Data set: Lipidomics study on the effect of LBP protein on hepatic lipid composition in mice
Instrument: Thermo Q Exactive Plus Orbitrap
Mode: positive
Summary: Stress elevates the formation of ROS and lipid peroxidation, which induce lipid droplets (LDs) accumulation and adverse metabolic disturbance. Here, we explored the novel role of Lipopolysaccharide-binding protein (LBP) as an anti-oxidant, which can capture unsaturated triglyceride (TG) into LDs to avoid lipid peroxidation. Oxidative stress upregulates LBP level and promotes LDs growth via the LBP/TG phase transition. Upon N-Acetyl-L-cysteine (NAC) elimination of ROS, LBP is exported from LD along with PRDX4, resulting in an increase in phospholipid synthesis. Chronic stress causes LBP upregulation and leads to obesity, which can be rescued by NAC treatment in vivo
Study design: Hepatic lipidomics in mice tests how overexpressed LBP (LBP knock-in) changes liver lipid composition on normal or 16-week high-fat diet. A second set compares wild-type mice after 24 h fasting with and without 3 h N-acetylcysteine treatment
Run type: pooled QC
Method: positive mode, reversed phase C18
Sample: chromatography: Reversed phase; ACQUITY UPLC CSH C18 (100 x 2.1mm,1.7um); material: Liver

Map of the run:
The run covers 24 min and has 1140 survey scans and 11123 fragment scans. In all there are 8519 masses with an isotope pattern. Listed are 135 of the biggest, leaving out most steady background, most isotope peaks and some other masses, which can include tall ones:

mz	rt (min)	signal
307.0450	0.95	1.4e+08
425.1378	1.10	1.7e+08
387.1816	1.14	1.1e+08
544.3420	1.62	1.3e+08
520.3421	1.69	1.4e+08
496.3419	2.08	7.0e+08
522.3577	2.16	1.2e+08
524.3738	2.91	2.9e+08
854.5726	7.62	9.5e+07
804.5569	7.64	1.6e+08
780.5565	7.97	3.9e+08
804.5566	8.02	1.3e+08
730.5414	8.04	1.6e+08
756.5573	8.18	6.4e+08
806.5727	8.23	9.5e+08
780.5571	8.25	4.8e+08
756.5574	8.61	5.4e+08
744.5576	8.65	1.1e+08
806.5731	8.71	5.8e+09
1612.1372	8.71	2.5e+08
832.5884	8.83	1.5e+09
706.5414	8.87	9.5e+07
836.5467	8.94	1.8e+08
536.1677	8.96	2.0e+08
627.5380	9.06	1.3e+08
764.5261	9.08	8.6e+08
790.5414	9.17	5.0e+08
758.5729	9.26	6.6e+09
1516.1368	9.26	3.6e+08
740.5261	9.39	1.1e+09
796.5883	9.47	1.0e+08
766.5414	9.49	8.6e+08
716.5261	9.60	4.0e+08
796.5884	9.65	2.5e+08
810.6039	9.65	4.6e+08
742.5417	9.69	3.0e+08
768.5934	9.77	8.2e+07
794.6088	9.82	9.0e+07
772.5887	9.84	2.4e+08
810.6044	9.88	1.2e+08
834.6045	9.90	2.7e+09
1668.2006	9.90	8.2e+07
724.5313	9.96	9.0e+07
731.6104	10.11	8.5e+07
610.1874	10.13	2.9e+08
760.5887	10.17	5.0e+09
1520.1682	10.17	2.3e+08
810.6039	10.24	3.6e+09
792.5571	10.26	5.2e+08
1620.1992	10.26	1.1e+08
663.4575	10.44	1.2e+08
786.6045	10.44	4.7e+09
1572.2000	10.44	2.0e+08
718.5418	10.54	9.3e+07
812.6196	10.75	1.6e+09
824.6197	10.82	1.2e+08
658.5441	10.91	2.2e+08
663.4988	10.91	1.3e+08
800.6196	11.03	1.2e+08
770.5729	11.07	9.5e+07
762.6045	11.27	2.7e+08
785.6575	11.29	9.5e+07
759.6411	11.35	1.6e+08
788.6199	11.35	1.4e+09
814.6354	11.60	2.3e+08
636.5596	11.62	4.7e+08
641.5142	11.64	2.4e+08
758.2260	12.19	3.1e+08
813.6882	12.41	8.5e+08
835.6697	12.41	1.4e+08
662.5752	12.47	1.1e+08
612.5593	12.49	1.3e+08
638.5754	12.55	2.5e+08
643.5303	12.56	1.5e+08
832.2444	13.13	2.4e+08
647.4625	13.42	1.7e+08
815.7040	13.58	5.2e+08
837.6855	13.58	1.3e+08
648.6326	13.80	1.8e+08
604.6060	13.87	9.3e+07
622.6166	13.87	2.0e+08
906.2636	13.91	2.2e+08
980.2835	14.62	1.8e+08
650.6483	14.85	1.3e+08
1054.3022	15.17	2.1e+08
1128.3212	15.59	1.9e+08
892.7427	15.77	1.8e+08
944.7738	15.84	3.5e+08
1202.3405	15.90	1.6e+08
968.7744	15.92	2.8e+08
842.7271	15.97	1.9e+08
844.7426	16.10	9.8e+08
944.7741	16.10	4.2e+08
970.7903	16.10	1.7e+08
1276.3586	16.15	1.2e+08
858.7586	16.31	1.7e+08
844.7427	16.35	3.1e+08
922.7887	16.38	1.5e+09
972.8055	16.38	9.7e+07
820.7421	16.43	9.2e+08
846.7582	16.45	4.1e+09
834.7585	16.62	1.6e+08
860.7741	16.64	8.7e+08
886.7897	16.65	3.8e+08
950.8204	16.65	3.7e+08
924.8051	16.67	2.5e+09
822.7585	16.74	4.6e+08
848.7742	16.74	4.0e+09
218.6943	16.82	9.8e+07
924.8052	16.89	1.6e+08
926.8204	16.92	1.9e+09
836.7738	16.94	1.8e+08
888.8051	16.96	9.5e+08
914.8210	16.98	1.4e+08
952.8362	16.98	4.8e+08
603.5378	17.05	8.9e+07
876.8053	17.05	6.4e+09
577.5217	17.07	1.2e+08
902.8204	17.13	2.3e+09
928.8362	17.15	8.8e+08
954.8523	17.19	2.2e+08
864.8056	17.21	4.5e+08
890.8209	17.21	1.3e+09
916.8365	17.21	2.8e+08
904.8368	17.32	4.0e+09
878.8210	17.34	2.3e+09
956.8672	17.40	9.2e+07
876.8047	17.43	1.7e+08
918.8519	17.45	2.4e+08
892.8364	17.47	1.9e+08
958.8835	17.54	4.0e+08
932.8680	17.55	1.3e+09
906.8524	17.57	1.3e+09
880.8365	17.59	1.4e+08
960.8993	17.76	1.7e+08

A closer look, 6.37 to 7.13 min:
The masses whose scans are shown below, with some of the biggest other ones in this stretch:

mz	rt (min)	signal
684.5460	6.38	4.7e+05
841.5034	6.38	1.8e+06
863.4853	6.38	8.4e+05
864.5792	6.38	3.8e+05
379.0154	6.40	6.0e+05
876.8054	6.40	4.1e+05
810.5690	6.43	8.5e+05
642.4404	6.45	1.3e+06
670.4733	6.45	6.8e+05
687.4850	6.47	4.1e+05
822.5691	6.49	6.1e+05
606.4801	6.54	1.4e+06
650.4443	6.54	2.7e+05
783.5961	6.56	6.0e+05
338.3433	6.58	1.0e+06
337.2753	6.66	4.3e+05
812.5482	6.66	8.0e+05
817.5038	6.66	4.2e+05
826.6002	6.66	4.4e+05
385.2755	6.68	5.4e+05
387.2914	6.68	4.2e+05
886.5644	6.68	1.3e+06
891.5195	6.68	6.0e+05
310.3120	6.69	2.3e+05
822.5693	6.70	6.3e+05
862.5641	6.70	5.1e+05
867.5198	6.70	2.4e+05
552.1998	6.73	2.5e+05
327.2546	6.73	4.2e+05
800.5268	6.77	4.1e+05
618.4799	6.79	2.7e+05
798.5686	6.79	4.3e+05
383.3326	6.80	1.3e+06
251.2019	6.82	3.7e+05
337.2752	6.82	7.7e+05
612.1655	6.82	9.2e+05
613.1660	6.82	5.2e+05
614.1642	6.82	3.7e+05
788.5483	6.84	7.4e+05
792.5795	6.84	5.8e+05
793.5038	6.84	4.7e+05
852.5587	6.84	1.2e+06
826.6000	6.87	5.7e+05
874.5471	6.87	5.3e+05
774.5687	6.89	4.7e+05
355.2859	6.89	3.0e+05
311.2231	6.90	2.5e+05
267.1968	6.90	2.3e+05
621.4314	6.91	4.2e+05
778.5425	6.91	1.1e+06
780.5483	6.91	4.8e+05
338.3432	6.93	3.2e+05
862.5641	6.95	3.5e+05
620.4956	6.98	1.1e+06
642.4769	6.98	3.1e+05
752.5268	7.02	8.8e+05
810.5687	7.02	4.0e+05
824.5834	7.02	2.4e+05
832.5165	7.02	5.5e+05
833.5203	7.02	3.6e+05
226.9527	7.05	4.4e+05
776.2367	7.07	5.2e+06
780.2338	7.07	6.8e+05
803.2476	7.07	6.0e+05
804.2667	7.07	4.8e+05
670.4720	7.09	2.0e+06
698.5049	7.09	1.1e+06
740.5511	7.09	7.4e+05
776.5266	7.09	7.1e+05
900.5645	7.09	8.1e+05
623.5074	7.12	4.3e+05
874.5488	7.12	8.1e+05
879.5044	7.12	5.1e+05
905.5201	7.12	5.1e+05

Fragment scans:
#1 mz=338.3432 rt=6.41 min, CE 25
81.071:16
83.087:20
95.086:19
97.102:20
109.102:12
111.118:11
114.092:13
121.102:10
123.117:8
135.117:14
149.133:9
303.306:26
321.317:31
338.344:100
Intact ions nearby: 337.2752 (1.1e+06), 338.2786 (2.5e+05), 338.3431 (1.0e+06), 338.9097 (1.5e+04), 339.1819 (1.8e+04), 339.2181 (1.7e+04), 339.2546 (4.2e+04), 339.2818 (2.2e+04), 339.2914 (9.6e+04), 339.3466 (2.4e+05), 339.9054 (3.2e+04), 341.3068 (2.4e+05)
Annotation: Likely formula C22H43NO ([M+H]+, ion C22H44NO+). Estimated probability 0.98.
Assigned peaks: 338.344: precursor; 321.317: C22H41O+ (NH3 lost); 303.306: C22H39+ (H2O + NH3 lost); 149.133: C11H17+; 135.117: C10H15+; 123.117: C9H15+; 121.102: C9H13+; 114.092: C6H12NO+; 111.118: C8H15+; 109.102: C8H13+; 97.102: C7H13+; 95.086: C7H11+; 83.087: C6H11+; 81.071: C6H9+

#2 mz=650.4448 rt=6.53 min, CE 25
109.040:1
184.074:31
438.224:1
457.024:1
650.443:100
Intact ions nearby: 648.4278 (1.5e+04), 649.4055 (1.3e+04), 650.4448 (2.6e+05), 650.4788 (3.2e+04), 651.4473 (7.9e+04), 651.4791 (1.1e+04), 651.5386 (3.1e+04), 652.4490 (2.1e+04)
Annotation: A weak lead: PC 25:1;O, C33H64NO9P, [M+H]+. A better scan would help confirm this. Estimated probability 0.64.
Assigned peaks: 650.443: precursor; 184.074: C5H15NO4P+

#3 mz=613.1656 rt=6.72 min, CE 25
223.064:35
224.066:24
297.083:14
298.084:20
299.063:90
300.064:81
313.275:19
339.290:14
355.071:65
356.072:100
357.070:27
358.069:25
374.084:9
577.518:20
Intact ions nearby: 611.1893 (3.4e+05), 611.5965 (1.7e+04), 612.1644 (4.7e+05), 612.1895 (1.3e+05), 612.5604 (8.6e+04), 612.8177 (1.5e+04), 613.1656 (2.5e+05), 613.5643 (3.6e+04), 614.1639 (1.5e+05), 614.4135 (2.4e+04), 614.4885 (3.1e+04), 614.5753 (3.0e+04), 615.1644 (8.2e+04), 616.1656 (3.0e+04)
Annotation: Likely siloxane background ion. A better scan would help confirm this. Estimated probability 0.93.

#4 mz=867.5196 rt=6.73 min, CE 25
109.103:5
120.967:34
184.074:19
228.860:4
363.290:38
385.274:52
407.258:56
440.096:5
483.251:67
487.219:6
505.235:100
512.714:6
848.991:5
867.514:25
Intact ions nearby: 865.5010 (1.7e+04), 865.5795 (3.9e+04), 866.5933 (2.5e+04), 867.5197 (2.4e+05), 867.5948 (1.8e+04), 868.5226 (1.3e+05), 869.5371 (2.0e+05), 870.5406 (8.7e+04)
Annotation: The ion is C48H77NaO10P+. This ion alone may not settle the call. Estimated probability 0.96.
Assigned peaks: 867.514: precursor; 483.251: C23H41NaO7P+; 363.290: C21H40NaO3+; 109.103: C8H13+

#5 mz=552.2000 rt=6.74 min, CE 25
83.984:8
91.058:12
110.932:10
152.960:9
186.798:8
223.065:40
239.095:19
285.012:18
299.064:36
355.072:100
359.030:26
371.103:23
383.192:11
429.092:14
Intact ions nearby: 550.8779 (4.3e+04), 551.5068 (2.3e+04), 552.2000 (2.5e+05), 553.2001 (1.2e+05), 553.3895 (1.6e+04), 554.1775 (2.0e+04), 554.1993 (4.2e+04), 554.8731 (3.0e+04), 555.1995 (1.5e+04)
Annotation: Likely siloxane background ion. Estimated probability 0.95.

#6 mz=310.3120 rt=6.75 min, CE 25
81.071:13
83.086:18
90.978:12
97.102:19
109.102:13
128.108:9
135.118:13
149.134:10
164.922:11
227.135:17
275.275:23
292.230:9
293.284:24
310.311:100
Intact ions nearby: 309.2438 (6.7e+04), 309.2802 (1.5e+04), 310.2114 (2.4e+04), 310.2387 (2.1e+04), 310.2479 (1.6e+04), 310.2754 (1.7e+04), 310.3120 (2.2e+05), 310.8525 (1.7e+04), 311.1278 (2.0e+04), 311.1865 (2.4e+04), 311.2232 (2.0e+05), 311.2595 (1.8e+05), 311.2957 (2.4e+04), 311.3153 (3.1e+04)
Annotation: Likely formula C20H39NO ([M+H]+, ion C20H40NO+). Estimated probability 0.77.
Assigned peaks: 310.311: precursor; 275.275: C20H35+ (H2O + NH3 lost); 149.134: C11H17+; 135.118: C10H15+; 128.108: C7H14NO+ (C13H26 lost); 109.102: C8H13+; 97.102: C7H13+; 83.086: C6H11+; 81.071: C6H9+

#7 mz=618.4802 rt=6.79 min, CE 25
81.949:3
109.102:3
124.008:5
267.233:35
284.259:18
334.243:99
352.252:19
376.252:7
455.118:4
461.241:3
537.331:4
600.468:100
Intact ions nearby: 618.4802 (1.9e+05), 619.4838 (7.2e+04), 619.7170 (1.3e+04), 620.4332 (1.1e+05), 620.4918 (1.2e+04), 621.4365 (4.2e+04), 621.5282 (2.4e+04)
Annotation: Likely formula C34H67NO6S ([M+H]+, ion C34H68NO6S+). Estimated probability 0.91. Likely class: Fatty Acyls.
Ranked candidates for C34H67NO6S [M+H]+: CC(C)CCCCCCCCCCCC(=O)CC(=O)NC(CS(=O)(=O)O)C(O)CCCCCCCCCCCC(C)C (in silico): 0.10; none of these: 0.90
Assigned peaks: 600.468: C34H66NO5S+ (H2O lost); 334.243: C17H36NO3S+; 124.008: C2H6NO3S+

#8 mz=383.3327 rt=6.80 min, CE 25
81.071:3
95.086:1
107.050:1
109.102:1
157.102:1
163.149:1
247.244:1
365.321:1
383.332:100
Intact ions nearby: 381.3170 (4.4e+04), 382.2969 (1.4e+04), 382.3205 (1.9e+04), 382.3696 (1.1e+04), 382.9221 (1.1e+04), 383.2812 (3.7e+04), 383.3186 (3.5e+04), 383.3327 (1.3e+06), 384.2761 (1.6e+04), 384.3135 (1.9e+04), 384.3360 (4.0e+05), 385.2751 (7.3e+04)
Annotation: The ion is C27H43O+. Estimated probability 1.00.
Assigned peaks: 383.332: precursor; 247.244: C18H31+ (C9H12O lost); 163.149: C12H19+; 157.102: C12H13+; 109.102: C8H13+; 107.050: C7H7O+; 95.086: C7H11+; 81.071: C6H9+

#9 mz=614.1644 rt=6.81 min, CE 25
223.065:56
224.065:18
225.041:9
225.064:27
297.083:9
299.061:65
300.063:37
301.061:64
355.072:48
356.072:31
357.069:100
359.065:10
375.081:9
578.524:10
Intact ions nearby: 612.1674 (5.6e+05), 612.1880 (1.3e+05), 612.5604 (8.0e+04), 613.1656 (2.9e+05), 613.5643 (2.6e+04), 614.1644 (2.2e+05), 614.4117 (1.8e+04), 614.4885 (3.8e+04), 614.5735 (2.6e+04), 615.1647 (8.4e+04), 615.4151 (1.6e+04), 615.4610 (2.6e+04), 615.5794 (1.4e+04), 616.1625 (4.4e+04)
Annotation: Likely siloxane background ion. Estimated probability 0.95.

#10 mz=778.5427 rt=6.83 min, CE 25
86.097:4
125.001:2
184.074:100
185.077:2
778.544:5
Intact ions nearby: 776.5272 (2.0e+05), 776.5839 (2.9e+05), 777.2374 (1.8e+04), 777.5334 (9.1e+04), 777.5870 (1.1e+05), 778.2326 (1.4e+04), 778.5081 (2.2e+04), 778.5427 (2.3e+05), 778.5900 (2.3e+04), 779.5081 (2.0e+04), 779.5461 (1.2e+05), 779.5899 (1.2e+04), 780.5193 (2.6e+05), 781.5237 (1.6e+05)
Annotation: [M+H]+ of PC 36:6, C44H76NO8P (rule-based lipid annotation).
Assigned peaks: 778.544: precursor; 184.074: C5H15NO4P+

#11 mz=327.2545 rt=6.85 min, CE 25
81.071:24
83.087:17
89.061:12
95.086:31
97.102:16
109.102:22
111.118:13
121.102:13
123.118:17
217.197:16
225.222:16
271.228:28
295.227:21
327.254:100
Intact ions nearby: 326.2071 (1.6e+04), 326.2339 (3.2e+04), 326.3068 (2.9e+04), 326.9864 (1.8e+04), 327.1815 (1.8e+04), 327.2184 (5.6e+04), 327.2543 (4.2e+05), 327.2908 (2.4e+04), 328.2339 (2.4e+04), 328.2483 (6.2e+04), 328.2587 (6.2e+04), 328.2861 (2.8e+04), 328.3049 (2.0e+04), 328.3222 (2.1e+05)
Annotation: The ion is C19H35O4+. Estimated probability 0.97.
Assigned peaks: 327.254: precursor; 217.197: C16H25+; 123.118: C9H15+; 121.102: C9H13+; 111.118: C8H15+; 109.102: C8H13+; 97.102: C7H13+; 95.086: C7H11+; 83.087: C6H11+; 81.071: C6H9+

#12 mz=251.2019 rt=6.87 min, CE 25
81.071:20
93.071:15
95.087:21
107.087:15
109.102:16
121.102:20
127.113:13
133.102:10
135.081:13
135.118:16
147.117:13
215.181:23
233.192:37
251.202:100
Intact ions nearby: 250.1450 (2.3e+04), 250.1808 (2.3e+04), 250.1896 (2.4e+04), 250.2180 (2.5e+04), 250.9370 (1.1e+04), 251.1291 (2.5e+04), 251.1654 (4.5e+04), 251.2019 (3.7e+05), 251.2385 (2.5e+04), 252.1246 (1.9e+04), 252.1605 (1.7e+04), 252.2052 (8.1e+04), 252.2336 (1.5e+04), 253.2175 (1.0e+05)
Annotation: The ion is C16H27O2+. Estimated probability 1.00.
Assigned peaks: 251.202: precursor; 233.192: C16H25O+ (H2O lost); 215.181: C16H23+ (2 H2O lost); 147.117: C11H15+ (C5H12O2 lost); 135.118: C10H15+ (C6H12O2 lost); 135.081: C9H11O+ (C7H16O lost); 133.102: C10H13+ (C6H14O2 lost); 127.113: C8H15O+ (C8H12O lost); 121.102: C9H13+ (C7H14O2 lost); 109.102: C8H13+ (C8H14O2 lost); 107.087: C8H11+ (C8H16O2 lost); 95.087: C7H11+ (C9H16O2 lost); 93.071: C7H9+ (C9H18O2 lost); 81.071: C6H9+ (C10H18O2 lost)

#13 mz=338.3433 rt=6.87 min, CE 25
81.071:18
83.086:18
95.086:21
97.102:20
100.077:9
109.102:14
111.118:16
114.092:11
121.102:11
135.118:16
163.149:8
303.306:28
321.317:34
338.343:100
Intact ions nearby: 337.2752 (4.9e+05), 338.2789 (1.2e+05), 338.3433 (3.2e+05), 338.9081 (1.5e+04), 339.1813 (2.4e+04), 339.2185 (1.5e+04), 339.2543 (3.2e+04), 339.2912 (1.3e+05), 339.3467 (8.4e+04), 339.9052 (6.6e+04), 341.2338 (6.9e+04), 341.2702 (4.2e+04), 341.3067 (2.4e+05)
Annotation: Lipid FA 22:1 amide (C22H43NO, [M+H]+); chains and positions are not fixed. Estimated probability 0.94.
Assigned peaks: 338.343: precursor; 321.317: C22H41O+ (NH3 lost); 303.306: C22H39+ (H2O + NH3 lost); 163.149: C12H19+; 135.118: C10H15+; 121.102: C9H13+; 114.092: C6H12NO+; 111.118: C8H15+; 109.102: C8H13+; 100.077: C5H10NO+; 97.102: C7H13+; 95.086: C7H11+; 83.086: C6H11+; 81.071: C6H9+

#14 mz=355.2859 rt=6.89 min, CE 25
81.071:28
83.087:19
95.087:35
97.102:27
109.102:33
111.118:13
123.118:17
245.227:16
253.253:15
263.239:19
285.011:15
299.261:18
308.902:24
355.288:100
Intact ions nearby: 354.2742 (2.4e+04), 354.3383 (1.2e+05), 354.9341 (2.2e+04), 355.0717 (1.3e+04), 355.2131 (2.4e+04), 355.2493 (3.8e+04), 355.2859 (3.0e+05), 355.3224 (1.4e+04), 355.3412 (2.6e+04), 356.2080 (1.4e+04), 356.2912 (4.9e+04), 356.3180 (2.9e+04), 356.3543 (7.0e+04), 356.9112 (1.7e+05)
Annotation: The ion is C21H39O4+. May be an in-source fragment. Estimated probability 0.99.
Assigned peaks: 355.288: precursor; 299.261: C18H35O3+ (C3H4O lost); 263.239: C18H31O+ (C3H8O3 lost); 123.118: C9H15+; 111.118: C8H15+; 109.102: C8H13+; 97.102: C7H13+; 95.087: C7H11+; 83.087: C6H11+; 81.071: C6H9+

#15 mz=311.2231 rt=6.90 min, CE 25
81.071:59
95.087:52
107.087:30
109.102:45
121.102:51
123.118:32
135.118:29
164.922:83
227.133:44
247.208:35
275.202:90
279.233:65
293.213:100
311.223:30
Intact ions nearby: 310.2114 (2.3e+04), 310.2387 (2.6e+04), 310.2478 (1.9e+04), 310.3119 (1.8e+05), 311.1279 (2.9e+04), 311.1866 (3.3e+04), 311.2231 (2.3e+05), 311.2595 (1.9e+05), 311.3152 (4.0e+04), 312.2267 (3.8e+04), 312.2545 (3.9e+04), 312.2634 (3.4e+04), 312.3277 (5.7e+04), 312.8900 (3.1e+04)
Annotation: The ion is C18H31O4+. Estimated probability 0.98.
Assigned peaks: 311.223: precursor; 293.213: C18H29O3+ (H2O lost); 247.208: C17H27O+ (CH2O2 + H2O lost); 135.118: C10H15+ (C8H16O4 lost); 123.118: C9H15+ (C9H16O4 lost); 121.102: C9H13+ (C9H18O4 lost); 109.102: C8H13+; 107.087: C8H11+; 95.087: C7H11+; 81.071: C6H9+

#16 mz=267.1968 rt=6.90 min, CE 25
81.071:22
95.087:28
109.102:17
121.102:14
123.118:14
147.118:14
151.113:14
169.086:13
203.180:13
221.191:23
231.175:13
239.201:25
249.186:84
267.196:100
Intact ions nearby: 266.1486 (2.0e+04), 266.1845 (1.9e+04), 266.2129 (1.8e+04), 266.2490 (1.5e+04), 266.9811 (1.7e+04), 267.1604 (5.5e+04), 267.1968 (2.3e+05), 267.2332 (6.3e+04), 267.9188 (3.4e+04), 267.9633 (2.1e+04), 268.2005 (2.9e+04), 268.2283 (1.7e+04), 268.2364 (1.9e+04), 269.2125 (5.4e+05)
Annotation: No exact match. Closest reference: FA 18:2;O ([M+H]+ 297.2424), shifted by -30.0470 (-C2H6). That gives C16H26O3 ([M+H]+). The formula is firmer than the structure.
Assigned peaks: 267.196: precursor; 249.186: C16H25O2+ (H2O lost); 231.175: C16H23O+ (2 H2O lost); 221.191: C15H25O+ (CH2O2 lost); 151.113: C10H15O+ (C6H12O2 lost); 147.118: C11H15+ (C5H12O3 lost); 123.118: C9H15+ (C7H12O3 lost); 121.102: C9H13+ (C7H14O3 lost); 109.102: C8H13+ (C8H14O3 lost); 95.087: C7H11+ (C9H16O3 lost); 81.071: C6H9+ (C10H18O3 lost)

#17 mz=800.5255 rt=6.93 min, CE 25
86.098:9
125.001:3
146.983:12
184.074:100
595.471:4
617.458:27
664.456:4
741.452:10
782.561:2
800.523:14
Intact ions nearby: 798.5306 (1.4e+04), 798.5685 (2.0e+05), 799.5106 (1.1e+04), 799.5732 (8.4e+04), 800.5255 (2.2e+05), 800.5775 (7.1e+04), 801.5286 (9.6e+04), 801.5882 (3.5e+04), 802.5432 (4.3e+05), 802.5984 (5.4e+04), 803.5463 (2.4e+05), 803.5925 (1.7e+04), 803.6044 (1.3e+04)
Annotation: The ion is C44H76NNaO8P+. Estimated probability 0.98.
Assigned peaks: 800.523: precursor; 741.452: C41H67NaO8P+ (C3H9N lost); 664.456: C41H63NO4P+; 146.983: C2H5NaO4P+; 86.098: C5H12N+

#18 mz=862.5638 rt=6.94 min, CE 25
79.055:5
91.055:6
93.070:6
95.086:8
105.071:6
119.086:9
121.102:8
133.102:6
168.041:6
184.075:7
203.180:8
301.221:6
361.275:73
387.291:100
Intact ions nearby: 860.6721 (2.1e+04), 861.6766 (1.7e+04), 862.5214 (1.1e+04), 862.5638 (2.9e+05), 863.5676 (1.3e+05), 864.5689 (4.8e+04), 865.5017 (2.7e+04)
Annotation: The ion is C48H81NO10P+. Estimated probability 0.92.
Assigned peaks: 387.291: C25H39O3+; 203.180: C15H23+; 184.075: C5H15NO4P+; 133.102: C10H13+; 121.102: C9H13+; 119.086: C9H11+; 105.071: C8H9+; 95.086: C7H11+; 93.070: C7H9+; 91.055: C7H7+; 79.055: C6H7+

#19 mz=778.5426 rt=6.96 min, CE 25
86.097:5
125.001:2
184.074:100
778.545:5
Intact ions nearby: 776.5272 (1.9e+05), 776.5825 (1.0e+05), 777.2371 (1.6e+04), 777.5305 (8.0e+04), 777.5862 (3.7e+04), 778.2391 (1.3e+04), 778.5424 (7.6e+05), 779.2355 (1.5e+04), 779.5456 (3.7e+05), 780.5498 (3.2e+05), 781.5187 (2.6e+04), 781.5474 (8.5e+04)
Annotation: Likely formula C44H76NO8P ([M+H]+, ion C44H77NO8P+). Estimated probability 0.97. Likely class: Glycerophospholipids.
Assigned peaks: 778.545: precursor; 184.074: C5H15NO4P+; 86.097: C5H12N+

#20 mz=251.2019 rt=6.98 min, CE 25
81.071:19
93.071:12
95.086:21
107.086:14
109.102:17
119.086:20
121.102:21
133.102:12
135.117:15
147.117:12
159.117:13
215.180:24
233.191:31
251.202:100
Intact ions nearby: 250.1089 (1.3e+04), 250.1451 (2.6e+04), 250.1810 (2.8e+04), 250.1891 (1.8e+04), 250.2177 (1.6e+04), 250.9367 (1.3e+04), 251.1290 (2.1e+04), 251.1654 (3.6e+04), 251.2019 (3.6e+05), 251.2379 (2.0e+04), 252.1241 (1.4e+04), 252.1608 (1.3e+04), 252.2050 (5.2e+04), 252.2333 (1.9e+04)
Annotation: The ion is C16H27O2+. Estimated probability 1.00.
Assigned peaks: 251.202: precursor; 233.191: C16H25O+ (H2O lost); 135.117: C10H15+ (C6H12O2 lost); 133.102: C10H13+ (C6H14O2 lost); 121.102: C9H13+ (C7H14O2 lost); 119.086: C9H11+ (C7H16O2 lost); 109.102: C8H13+ (C8H14O2 lost); 107.086: C8H11+ (C8H16O2 lost); 95.086: C7H11+ (C9H16O2 lost); 93.071: C7H9+ (C9H18O2 lost); 81.071: C6H9+ (C10H18O2 lost)

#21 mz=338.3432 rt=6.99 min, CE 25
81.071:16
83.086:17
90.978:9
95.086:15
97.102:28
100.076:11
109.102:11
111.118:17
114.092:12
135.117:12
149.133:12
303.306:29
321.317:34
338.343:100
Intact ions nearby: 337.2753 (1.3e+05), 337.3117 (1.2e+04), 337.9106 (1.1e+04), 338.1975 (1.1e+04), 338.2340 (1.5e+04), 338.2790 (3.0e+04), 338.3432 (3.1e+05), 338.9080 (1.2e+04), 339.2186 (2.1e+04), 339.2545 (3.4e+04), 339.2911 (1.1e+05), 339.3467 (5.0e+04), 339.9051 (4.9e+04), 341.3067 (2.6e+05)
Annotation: Lipid FA 22:1 amide (C22H43NO, [M+H]+); chains and positions are not fixed. Estimated probability 0.95.
Assigned peaks: 338.343: precursor; 321.317: C22H41O+ (NH3 lost); 303.306: C22H39+ (H2O + NH3 lost); 149.133: C11H17+; 135.117: C10H15+; 114.092: C6H12NO+; 111.118: C8H15+; 109.102: C8H13+; 100.076: C5H10NO+; 97.102: C7H13+; 95.086: C7H11+; 83.086: C6H11+; 81.071: C6H9+

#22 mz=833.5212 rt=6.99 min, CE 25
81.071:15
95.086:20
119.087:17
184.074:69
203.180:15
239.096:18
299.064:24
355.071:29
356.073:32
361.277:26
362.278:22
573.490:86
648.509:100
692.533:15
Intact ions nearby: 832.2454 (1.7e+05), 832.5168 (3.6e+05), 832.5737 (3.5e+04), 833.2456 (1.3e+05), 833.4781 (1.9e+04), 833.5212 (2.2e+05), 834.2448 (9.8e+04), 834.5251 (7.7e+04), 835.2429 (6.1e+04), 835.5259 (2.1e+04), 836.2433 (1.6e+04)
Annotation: Small ions: 119.087 C9H11+, 95.086 C7H11+, 81.071 C6H9+. Formula: undetermined. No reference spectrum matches.

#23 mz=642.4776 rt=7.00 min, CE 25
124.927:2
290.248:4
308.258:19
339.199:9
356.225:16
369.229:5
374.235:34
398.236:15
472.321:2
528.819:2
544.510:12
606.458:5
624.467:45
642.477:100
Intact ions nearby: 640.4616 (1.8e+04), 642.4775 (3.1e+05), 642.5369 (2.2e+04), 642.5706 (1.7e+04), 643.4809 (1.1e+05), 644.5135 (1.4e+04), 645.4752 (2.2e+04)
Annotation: Tentatively Sulfobacin A, CC(C)CCCCCCCCCCCC(O)CC(=O)NC(CS(=O)(=O)O)C(O)CCCCCCCCCCCC(C)C or a related isomer (C34H69NO6S, [M+Na]+). Estimated probability 0.52.
Assigned peaks: 642.477: precursor; 624.467: C34H67NNaO5S+ (H2O lost); 544.510: C34H67NNaO2+ (H2O4S lost); 398.236: C19H37NNaO4S+; 369.229: C18H34NaO6+; 356.225: C17H35NNaO3S+; 308.258: C17H35NNaO2+; 290.248: C17H33NNaO+

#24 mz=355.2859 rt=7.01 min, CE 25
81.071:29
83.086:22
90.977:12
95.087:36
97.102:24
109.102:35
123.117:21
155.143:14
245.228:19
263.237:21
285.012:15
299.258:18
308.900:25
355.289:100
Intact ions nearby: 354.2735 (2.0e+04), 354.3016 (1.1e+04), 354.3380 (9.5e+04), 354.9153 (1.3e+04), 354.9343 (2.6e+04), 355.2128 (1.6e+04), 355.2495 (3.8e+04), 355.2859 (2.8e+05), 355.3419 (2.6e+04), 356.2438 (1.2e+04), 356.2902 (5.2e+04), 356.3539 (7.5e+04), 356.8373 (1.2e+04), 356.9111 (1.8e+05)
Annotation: The ion is C21H39O4+. May be an in-source fragment. Estimated probability 0.99.
Assigned peaks: 355.289: precursor; 245.228: C18H29+; 123.117: C9H15+; 109.102: C8H13+; 97.102: C7H13+; 95.087: C7H11+; 83.086: C6H11+; 81.071: C6H9+

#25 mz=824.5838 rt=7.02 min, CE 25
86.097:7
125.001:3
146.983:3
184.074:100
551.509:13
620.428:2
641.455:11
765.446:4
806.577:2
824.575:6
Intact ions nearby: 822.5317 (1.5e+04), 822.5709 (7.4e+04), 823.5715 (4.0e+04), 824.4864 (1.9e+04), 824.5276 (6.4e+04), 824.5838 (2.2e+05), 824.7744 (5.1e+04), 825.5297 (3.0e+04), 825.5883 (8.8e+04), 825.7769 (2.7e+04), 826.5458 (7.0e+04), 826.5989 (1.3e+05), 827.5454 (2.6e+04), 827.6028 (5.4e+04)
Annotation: Likely the lipid PC 38:5;O (C46H82NO9P, [M+H]+). Estimated probability 0.90.
Assigned peaks: 551.509: C35H67O4+; 184.074: C5H15NO4P+; 86.097: C5H12N+

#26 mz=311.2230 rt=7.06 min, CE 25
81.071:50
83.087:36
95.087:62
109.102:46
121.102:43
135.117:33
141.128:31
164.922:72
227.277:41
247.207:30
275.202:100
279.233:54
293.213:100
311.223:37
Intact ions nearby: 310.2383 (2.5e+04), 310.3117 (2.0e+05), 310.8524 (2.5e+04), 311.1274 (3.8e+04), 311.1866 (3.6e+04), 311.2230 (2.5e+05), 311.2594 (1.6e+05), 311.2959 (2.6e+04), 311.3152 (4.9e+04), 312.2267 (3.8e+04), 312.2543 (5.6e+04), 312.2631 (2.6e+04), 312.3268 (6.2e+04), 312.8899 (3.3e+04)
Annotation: The ion is C18H31O4+. Estimated probability 0.97.
Assigned peaks: 311.223: precursor; 293.213: C18H29O3+ (H2O lost); 275.202: C18H27O2+ (2 H2O lost); 247.207: C17H27O+ (CH2O2 + H2O lost); 141.128: C9H17O+ (C9H14O3 lost); 135.117: C10H15+ (C8H16O4 lost); 121.102: C9H13+ (C9H18O4 lost); 109.102: C8H13+; 95.087: C7H11+; 83.087: C6H11+; 81.071: C6H9+

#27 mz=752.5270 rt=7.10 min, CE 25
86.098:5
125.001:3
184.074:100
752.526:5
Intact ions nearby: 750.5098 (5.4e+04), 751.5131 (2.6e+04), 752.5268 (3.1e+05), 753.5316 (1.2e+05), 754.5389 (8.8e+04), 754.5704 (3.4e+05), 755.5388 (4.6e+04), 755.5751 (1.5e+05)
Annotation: Lipid PC 34:5 (C42H74NO8P, [M+H]+); chains and positions are not fixed. Estimated probability 0.99.
Assigned peaks: 752.526: precursor; 184.074: C5H15NO4P+; 86.098: C5H12N+

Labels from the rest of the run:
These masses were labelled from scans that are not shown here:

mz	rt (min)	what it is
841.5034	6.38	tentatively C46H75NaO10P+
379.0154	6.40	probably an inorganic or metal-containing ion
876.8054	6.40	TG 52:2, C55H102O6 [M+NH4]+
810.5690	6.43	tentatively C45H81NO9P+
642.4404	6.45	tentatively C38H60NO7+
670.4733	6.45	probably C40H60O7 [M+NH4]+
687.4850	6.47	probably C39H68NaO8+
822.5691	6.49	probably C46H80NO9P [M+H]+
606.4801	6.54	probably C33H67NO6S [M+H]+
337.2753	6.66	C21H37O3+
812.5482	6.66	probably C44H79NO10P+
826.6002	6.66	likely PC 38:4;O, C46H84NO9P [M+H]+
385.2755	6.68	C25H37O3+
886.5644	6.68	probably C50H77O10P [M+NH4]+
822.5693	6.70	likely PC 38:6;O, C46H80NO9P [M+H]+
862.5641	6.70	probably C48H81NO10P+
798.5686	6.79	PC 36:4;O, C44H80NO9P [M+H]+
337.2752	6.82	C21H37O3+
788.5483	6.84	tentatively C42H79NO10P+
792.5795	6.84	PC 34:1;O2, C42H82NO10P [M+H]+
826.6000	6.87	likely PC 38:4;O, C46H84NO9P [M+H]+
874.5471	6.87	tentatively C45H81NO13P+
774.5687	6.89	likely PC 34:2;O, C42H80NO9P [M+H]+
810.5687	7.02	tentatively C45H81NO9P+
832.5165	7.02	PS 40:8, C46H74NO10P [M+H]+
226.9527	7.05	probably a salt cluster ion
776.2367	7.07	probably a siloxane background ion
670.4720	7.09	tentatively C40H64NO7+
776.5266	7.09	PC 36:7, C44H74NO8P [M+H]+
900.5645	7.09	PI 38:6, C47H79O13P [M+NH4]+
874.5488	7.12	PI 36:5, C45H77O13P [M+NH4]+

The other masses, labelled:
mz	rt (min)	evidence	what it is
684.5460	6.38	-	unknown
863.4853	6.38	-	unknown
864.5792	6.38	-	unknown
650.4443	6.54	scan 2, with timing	tentatively PC 25:1;O, C33H64NO9P [M+H]+, though it may just be [M+2Na-H]+ of the molecule that gives 606.4801 (C33H67NO6S)
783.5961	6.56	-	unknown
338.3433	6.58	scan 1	probably C22H43NO [M+H]+
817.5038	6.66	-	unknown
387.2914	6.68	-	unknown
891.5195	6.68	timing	probably [M+Na]+ of the molecule that gives 886.5644 (C50H77O10P)
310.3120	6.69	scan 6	probably C20H39NO [M+H]+
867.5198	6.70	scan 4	probably C48H77NaO10P+
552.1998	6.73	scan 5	probably a siloxane background ion
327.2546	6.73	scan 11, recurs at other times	C19H35O4+ (perhaps background, or a peak's tail)
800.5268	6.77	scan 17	C44H76NNaO8P+
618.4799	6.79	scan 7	probably C34H67NO6S [M+H]+
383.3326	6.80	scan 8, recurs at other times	C27H43O+ (perhaps background, or a peak's tail)
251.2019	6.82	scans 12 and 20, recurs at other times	C16H27O2+ (perhaps background, or a peak's tail)
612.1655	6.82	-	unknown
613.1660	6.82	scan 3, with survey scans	probably an isotope peak of 612.1655
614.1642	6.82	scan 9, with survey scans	probably an isotope peak of 612.1655
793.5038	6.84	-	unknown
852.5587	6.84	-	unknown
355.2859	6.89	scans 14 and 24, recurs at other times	C21H39O4+ (perhaps background, or a peak's tail)
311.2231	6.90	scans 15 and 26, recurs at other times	C18H31O4+ (perhaps background, or a peak's tail)
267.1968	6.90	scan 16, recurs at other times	probably C16H26O3 [M+H]+ (perhaps background, or a peak's tail)
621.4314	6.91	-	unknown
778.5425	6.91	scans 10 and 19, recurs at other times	PC 36:6, C44H76NO8P [M+H]+ (perhaps background, or a peak's tail)
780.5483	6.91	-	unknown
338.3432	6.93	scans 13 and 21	FA 22:1 amide, C22H43NO [M+H]+, usually a lab contaminant
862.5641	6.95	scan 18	C48H81NO10P+
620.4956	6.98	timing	probably [M+H]+ of the molecule that gives 642.4769 (tentatively Sulfobacin A or an isomer)
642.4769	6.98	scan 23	tentatively Sulfobacin A or an isomer, C34H69NO6S [M+Na]+
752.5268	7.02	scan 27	PC 34:5, C42H74NO8P [M+H]+
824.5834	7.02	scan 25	likely PC 38:5;O, C46H82NO9P [M+H]+
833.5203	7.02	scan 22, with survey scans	probably an isotope peak of 832.5165
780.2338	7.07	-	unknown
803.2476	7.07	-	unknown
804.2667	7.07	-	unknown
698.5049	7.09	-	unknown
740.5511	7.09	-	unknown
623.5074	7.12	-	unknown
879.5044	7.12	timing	probably [M+Na]+ of the molecule that gives 874.5488 (PI 36:5)
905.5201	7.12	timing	probably [M+Na]+ of the molecule that gives 900.5645 (PI 38:6)

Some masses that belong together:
- At 6.68 min, 2 masses probably come from one molecule, C50H77O10P: 886.5644 [M+NH4]+ and 891.5195 [M+Na]+.
- At 6.98 min, 2 masses probably come from one molecule, tentatively Sulfobacin A or an isomer (C34H69NO6S): 642.4769 [M+Na]+ and 620.4956 [M+H]+.
- At 7.09 min, 2 masses probably come from one molecule, PI 38:6 (C47H79O13P): 900.5645 [M+NH4]+ and 905.5201 [M+Na]+.
- At 7.12 min, 2 masses probably come from one molecule, PI 36:5 (C45H77O13P): 874.5488 [M+NH4]+ and 879.5044 [M+Na]+.